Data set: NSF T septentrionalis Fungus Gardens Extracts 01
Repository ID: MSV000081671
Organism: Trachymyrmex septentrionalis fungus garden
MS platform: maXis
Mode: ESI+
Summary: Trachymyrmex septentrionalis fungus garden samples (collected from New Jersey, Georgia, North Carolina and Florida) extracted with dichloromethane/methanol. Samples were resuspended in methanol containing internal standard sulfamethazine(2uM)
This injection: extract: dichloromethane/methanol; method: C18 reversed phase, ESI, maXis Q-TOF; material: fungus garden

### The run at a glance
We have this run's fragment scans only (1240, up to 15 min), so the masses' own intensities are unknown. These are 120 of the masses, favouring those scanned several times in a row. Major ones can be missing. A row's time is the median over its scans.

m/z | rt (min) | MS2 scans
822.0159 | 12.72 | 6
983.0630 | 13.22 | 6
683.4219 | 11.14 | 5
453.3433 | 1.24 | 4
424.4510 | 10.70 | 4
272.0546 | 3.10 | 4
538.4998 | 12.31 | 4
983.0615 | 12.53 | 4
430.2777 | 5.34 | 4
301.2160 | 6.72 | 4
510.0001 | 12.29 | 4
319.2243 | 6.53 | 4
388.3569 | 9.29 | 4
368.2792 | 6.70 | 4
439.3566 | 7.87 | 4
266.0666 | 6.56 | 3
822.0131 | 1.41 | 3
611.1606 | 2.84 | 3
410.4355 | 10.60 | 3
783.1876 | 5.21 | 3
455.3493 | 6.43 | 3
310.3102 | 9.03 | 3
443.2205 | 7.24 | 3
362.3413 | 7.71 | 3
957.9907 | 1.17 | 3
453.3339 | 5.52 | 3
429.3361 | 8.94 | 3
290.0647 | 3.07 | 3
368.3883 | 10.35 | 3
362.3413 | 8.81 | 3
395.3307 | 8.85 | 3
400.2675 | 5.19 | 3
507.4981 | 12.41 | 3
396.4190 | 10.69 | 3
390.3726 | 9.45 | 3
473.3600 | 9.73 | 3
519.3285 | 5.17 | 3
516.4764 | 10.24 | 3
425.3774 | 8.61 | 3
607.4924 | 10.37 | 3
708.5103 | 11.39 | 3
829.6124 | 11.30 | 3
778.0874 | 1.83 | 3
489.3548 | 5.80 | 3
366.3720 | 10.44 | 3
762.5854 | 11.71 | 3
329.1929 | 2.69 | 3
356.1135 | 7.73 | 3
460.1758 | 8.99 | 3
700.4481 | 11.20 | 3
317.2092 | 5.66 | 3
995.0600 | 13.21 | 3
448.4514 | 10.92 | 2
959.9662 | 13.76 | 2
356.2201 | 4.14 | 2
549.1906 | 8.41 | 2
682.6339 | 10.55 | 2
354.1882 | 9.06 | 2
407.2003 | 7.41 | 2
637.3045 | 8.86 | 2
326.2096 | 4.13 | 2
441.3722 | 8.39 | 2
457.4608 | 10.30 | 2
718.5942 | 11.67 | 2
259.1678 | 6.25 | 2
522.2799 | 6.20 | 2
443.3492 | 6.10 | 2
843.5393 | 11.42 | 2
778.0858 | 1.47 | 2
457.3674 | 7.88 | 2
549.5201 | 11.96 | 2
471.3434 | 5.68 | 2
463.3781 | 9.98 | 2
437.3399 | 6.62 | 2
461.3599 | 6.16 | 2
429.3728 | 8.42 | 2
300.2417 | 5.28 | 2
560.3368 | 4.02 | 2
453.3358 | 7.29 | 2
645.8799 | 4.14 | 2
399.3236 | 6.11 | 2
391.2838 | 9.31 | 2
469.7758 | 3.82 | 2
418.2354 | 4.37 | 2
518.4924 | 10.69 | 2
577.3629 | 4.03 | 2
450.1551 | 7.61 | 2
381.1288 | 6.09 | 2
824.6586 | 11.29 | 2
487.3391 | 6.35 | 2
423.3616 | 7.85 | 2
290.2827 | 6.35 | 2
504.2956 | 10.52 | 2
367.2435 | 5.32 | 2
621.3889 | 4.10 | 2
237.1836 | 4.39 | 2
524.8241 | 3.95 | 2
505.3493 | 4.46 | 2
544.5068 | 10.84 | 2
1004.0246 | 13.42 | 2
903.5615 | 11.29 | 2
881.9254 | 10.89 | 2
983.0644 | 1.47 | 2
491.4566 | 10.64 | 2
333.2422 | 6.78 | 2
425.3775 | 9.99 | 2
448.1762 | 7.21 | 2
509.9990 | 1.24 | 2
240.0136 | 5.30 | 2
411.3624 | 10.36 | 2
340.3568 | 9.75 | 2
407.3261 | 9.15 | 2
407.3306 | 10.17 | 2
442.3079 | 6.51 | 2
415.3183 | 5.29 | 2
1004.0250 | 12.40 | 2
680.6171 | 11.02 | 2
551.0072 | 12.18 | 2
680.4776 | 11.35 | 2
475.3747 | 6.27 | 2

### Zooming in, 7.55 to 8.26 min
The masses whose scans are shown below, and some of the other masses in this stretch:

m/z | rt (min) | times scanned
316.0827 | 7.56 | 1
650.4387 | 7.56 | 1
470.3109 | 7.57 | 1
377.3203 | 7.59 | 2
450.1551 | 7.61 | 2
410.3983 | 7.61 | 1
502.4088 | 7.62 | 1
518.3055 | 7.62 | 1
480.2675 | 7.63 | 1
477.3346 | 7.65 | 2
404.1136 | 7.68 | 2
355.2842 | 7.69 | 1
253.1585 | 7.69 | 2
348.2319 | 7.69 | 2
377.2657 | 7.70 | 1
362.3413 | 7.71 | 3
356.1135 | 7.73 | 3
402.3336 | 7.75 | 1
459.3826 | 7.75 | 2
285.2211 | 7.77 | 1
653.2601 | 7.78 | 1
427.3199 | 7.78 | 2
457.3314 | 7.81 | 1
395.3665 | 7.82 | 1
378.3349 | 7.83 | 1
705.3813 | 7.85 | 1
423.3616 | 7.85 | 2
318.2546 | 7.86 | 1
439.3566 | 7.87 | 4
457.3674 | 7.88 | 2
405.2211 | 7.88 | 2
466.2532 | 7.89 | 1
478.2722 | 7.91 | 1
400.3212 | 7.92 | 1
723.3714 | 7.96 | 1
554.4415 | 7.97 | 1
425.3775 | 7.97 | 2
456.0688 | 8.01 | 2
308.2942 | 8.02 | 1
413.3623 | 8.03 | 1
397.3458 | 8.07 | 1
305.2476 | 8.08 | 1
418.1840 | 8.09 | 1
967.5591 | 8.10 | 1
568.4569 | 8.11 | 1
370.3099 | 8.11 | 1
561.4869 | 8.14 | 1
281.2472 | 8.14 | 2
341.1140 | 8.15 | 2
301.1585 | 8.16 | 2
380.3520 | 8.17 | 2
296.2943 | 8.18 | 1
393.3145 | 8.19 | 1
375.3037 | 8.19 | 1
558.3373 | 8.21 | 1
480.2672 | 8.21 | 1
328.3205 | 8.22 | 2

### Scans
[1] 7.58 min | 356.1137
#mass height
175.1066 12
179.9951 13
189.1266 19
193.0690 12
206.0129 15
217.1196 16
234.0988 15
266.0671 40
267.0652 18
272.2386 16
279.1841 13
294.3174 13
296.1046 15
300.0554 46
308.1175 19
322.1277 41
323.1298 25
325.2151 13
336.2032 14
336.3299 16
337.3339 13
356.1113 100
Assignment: Ion formula probably C20H22NOS2+. A better scan would help confirm this.

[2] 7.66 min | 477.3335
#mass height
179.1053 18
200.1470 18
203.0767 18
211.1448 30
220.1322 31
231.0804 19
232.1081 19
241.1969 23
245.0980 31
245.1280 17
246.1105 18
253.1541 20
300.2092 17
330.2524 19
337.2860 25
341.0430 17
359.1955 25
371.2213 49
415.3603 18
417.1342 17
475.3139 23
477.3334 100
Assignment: Composition C30H46NaO3+; not identified further. This ion alone may not settle the call.

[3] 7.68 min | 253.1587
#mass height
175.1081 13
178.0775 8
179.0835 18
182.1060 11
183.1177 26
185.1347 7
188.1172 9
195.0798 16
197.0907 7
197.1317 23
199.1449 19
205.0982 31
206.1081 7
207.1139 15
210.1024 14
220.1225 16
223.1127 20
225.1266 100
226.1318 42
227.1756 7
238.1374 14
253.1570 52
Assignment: Ion formula probably C18H21O+.

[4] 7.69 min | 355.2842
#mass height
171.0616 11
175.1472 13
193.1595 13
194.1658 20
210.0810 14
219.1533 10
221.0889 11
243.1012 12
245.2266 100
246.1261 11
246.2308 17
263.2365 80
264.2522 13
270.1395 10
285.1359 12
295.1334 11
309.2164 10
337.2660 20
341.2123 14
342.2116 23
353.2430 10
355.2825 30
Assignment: A weak lead: MG 18:2, C21H38O4, [M+H]+.
Annotated peaks:
- m/z 355.2825 precursor
- m/z 263.2365 C18H31O+ (loss of C3H8O3)
- m/z 245.2266 C18H29+
- m/z 193.1595 C13H21O+
- m/z 175.1472 C13H19+

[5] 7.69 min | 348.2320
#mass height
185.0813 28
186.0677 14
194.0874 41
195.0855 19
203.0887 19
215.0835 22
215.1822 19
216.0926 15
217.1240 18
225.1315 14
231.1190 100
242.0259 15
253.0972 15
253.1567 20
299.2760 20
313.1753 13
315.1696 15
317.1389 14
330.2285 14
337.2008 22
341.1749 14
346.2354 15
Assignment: Ion formula probably C24H30NO+. Much of the strong signal is not assigned to this ion.

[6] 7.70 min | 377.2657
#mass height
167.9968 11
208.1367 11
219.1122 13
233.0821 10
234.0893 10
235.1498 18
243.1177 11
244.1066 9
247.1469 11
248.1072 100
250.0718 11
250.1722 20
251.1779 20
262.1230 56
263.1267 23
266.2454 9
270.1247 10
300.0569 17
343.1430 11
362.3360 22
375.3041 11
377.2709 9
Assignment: Comes out with scan 4, and together they fit one molecule, C21H38O4, as [M+H]+ there and [M+Na]+ here. So this ion is probably C21H38NaO4+.

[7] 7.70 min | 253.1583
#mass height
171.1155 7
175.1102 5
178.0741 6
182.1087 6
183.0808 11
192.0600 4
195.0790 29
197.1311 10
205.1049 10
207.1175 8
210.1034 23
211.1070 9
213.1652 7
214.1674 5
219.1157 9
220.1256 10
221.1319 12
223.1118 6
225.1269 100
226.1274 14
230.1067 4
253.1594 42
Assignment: Ion formula probably C18H21O+.
Annotated peaks:
- m/z 253.1594 precursor
- m/z 225.1269 C16H17O+ (loss of C2H4)
- m/z 223.1118 C16H15O+ (loss of C2H6)
- m/z 221.1319 C17H17+ (loss of CH4O)
- m/z 219.1157 C17H15+
- m/z 210.1034 C15H14O+•
- m/z 207.1175 C16H15+ (loss of C2H6O)
- m/z 183.0808 C13H11O+ (loss of C5H10)

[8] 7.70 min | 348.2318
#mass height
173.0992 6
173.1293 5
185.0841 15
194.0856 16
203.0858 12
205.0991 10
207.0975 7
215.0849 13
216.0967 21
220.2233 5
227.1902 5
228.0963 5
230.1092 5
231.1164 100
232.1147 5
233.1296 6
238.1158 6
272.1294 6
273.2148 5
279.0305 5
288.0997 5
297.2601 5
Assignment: Ion C24H30NO+, likely [M+H]+ of C24H29NO; structure open.
Possible structures for C24H29NO [M+H]+ (probability):
- Dexclamol, CC(C)C1(O)CCN2CC3c4ccccc4CCc4cccc(c43)C2C1 (0.50)
- CCCCC(=O)C(CC)c1ccc2c3c1-c1ccccc1CC3NCC2 (0.11)
- CCC(C(=O)C(C)(C)C)c1ccc2c3c1-c1ccccc1CC3NCC2 (0.05)
- other (0.34)
Annotated peaks:
- m/z 231.1164 C18H15+
- m/z 203.0858 C16H11+
- m/z 185.0841 C12H11NO+•

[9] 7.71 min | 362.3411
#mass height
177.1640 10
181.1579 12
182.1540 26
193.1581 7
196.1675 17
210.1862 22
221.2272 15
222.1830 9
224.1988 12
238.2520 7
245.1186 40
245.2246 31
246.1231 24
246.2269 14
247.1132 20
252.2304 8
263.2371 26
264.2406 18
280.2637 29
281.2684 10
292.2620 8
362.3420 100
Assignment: Ion C24H44NO+, likely [M+H]+ of C24H43NO; structure open.

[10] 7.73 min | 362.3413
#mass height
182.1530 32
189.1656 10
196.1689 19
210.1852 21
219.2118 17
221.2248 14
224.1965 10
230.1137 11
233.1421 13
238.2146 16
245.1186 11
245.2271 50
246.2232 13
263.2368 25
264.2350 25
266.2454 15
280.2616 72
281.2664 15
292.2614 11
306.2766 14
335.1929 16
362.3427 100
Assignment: Composition C24H44NO+; not identified further. A better scan would help confirm this.

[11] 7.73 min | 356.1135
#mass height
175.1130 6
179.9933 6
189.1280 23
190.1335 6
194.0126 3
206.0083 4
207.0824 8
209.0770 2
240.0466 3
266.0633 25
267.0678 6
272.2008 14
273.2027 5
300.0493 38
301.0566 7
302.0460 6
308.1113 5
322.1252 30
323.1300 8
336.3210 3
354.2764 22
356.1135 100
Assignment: Precursor loses H2S to 322.1252, CH4S to 308.1113.

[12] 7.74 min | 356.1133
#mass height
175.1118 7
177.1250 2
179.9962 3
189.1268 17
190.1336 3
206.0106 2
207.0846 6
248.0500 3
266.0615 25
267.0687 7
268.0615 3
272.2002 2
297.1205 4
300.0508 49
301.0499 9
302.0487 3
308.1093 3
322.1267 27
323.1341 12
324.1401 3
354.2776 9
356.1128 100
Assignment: Ion C20H22NOS2+, likely [M+H]+ of C20H21NOS2; structure open.
Annotated peaks:
- m/z 356.1128 precursor
- m/z 323.1341 C20H21NOS+•
- m/z 322.1267 C20H20NOS+ (loss of H2S)
- m/z 308.1093 C19H18NOS+ (loss of CH4S)
- m/z 300.0508 C16H14NOS2+ (loss of C4H8)
- m/z 207.0846 C12H15OS+
- m/z 189.1268 C13H17O+
- m/z 175.1118 C12H15O+

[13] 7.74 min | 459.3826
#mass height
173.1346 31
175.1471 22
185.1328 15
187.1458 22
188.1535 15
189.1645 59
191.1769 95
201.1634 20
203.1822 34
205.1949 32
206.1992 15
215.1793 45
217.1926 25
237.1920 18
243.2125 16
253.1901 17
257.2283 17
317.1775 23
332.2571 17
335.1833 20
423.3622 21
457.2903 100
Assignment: Ion formula probably C30H51O3+. Much of the strong signal is not assigned to this ion.

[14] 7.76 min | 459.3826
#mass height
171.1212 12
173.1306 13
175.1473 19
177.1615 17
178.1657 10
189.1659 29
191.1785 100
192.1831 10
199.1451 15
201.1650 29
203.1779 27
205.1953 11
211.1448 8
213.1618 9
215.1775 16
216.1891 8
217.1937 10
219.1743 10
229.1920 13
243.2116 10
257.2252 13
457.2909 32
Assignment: Ion C30H51O3+, likely [M+H]+ of C30H50O3; structure open.

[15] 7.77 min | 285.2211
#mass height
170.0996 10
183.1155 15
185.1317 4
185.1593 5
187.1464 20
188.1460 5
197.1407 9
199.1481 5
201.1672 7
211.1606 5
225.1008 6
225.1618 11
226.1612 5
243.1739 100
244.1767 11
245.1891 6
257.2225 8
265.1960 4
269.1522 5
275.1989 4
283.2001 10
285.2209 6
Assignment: Ion formula probably C20H29O+. A better scan would help confirm this.
Annotated peaks:
- m/z 285.2209 precursor
- m/z 245.1891 C17H25O+ (loss of C3H4)
- m/z 243.1739 C17H23O+ (loss of C3H6)
- m/z 199.1481 C15H19+ (loss of C5H10O)
- m/z 185.1317 C14H17+

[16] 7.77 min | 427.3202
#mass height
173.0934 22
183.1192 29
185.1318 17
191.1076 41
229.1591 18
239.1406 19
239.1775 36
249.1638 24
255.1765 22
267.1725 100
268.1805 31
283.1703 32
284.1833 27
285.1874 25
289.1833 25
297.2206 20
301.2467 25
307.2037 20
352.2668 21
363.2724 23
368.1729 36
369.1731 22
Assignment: Ion formula probably C28H43O3+. Much of the strong signal is not assigned to this ion.

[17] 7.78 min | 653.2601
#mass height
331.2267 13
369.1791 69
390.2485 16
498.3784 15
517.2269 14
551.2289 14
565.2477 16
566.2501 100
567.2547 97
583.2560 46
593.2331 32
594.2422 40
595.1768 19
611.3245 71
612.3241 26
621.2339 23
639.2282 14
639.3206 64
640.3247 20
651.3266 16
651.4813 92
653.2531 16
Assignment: Ion formula probably C36H37N4O8+. This ion alone may not settle the call.

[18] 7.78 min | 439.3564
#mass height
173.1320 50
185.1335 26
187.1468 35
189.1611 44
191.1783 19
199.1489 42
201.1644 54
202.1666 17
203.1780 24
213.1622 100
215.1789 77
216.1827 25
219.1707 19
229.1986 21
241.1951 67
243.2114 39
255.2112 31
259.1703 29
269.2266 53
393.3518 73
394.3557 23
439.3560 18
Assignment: Composition C30H47O2+; not identified further.

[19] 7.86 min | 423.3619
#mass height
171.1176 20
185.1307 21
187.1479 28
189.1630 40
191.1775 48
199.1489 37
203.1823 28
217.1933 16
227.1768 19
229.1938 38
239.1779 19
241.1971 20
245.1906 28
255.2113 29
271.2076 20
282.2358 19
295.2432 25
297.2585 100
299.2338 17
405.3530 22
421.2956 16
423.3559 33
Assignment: Ion formula probably C30H47O+.

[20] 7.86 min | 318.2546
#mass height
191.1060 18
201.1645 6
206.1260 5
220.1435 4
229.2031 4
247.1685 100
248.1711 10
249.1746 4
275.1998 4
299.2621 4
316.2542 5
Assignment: Tentative formulas, best first: C19H32N3O+, score 0.08.

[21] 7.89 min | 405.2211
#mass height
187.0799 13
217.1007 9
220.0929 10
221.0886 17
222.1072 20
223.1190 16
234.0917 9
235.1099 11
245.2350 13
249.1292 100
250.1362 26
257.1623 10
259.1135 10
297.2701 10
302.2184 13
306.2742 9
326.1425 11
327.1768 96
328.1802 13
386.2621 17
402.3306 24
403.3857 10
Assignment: Ion formula probably C30H29O+. A better scan would help confirm this.

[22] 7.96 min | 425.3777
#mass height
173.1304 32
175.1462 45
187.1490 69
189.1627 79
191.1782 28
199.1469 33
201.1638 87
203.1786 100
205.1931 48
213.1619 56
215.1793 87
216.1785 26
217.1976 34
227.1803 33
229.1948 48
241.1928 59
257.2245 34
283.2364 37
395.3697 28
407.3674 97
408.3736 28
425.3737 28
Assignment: Composition C30H49O+; not identified further.

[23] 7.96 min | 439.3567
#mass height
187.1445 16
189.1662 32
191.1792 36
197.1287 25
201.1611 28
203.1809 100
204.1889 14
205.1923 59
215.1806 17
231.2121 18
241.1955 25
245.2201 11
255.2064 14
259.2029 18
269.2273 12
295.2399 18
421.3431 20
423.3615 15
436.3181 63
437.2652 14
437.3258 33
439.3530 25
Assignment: Ion formula probably C30H47O2+.

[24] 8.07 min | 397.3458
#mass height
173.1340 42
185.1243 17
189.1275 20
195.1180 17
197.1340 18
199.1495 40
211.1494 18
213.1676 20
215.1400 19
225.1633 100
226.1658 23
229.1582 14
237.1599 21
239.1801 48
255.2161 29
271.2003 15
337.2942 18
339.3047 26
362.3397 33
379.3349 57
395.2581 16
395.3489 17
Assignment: Composition C28H45O+; not identified further.

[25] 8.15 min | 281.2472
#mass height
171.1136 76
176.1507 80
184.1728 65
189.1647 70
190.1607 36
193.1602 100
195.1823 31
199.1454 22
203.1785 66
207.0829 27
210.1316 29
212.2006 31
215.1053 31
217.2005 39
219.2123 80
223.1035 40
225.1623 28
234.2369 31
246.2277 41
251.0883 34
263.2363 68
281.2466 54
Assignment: Composition C18H33O2+; not identified further. A better scan would help confirm this. Much of the strong signal is not assigned to this ion.

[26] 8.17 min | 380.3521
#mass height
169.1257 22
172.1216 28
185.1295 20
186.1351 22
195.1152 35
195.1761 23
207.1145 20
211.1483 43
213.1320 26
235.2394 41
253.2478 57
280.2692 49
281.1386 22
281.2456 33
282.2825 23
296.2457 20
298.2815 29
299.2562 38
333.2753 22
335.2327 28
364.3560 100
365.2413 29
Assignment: Ion formula probably C24H46NO2+. Much of the strong signal is not assigned to this ion.

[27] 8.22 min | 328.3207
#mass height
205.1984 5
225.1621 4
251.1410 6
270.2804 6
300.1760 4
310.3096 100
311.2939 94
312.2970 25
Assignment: [M+H]+ of C20H41NO2; a weak lead is NAE 18:0, CCCCCCCCCCCCCCCCCC(=O)NCCO or something close to it. A better scan would help confirm this.
Possible structures for C20H41NO2 [M+H]+ (probability):
- NAE 18:0, CCCCCCCCCCCCCCCCCC(=O)NCCO (0.21)
- other (0.79)
Annotated peaks:
- m/z 311.2939 C20H39O2+ (loss of NH3)
- m/z 310.3096 C20H40NO+ (loss of H2O)

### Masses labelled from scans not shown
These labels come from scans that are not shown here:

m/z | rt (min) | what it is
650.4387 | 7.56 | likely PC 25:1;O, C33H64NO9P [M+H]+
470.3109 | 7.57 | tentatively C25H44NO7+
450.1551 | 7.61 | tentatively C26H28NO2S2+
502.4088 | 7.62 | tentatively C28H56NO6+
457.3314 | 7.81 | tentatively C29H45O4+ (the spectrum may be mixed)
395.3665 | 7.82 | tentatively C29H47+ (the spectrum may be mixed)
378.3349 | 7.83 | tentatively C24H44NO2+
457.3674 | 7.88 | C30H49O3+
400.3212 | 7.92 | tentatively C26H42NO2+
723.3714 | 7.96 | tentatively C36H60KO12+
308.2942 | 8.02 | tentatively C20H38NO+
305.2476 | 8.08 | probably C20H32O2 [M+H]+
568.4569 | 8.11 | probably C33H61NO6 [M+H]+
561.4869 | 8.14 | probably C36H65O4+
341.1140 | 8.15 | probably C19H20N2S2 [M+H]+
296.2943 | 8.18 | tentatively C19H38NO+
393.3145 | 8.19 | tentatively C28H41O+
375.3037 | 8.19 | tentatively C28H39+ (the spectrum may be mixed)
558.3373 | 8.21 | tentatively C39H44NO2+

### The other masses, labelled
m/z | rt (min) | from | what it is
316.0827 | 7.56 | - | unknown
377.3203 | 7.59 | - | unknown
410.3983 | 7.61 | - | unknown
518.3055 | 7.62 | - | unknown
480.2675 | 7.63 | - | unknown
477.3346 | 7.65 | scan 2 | probably C30H46NaO3+
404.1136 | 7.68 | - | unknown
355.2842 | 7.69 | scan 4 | tentatively MG 18:2, C21H38O4 [M+H]+
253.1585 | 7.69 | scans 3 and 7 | tentatively C18H21O+
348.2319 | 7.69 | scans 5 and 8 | probably C24H29NO [M+H]+
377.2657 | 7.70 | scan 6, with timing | probably [M+Na]+ of the molecule that gives 355.2842 (tentatively MG 18:2)
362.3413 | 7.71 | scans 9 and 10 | probably C24H43NO [M+H]+
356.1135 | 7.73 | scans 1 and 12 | probably C20H21NOS2 [M+H]+
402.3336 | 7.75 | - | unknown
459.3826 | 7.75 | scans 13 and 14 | probably C30H50O3 [M+H]+
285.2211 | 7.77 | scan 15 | tentatively C20H29O+
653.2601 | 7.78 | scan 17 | tentatively C36H37N4O8+
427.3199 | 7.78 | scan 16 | tentatively C28H43O3+ (the spectrum may be mixed)
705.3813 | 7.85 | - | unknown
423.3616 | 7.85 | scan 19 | tentatively C30H47O+
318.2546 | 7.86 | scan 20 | unknown
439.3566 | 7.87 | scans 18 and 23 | probably C30H47O2+
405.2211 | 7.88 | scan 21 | tentatively C30H29O+
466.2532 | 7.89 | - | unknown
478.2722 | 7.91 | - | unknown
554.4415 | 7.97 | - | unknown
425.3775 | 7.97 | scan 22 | probably C30H49O+
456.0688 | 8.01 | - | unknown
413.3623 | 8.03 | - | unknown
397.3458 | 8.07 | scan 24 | probably C28H45O+
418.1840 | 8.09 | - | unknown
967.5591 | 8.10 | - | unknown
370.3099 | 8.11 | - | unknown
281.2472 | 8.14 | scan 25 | probably C18H33O2+ (the spectrum may be mixed)
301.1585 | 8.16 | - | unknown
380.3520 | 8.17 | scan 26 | tentatively C24H46NO2+ (the spectrum may be mixed)
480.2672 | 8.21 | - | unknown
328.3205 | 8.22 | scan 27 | tentatively NAE 18:0 or an isomer, C20H41NO2 [M+H]+

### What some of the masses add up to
- At 7.69 min, 2 masses probably come from one molecule, tentatively MG 18:2 (C21H38O4): 355.2842 [M+H]+ and 377.2657 [M+Na]+.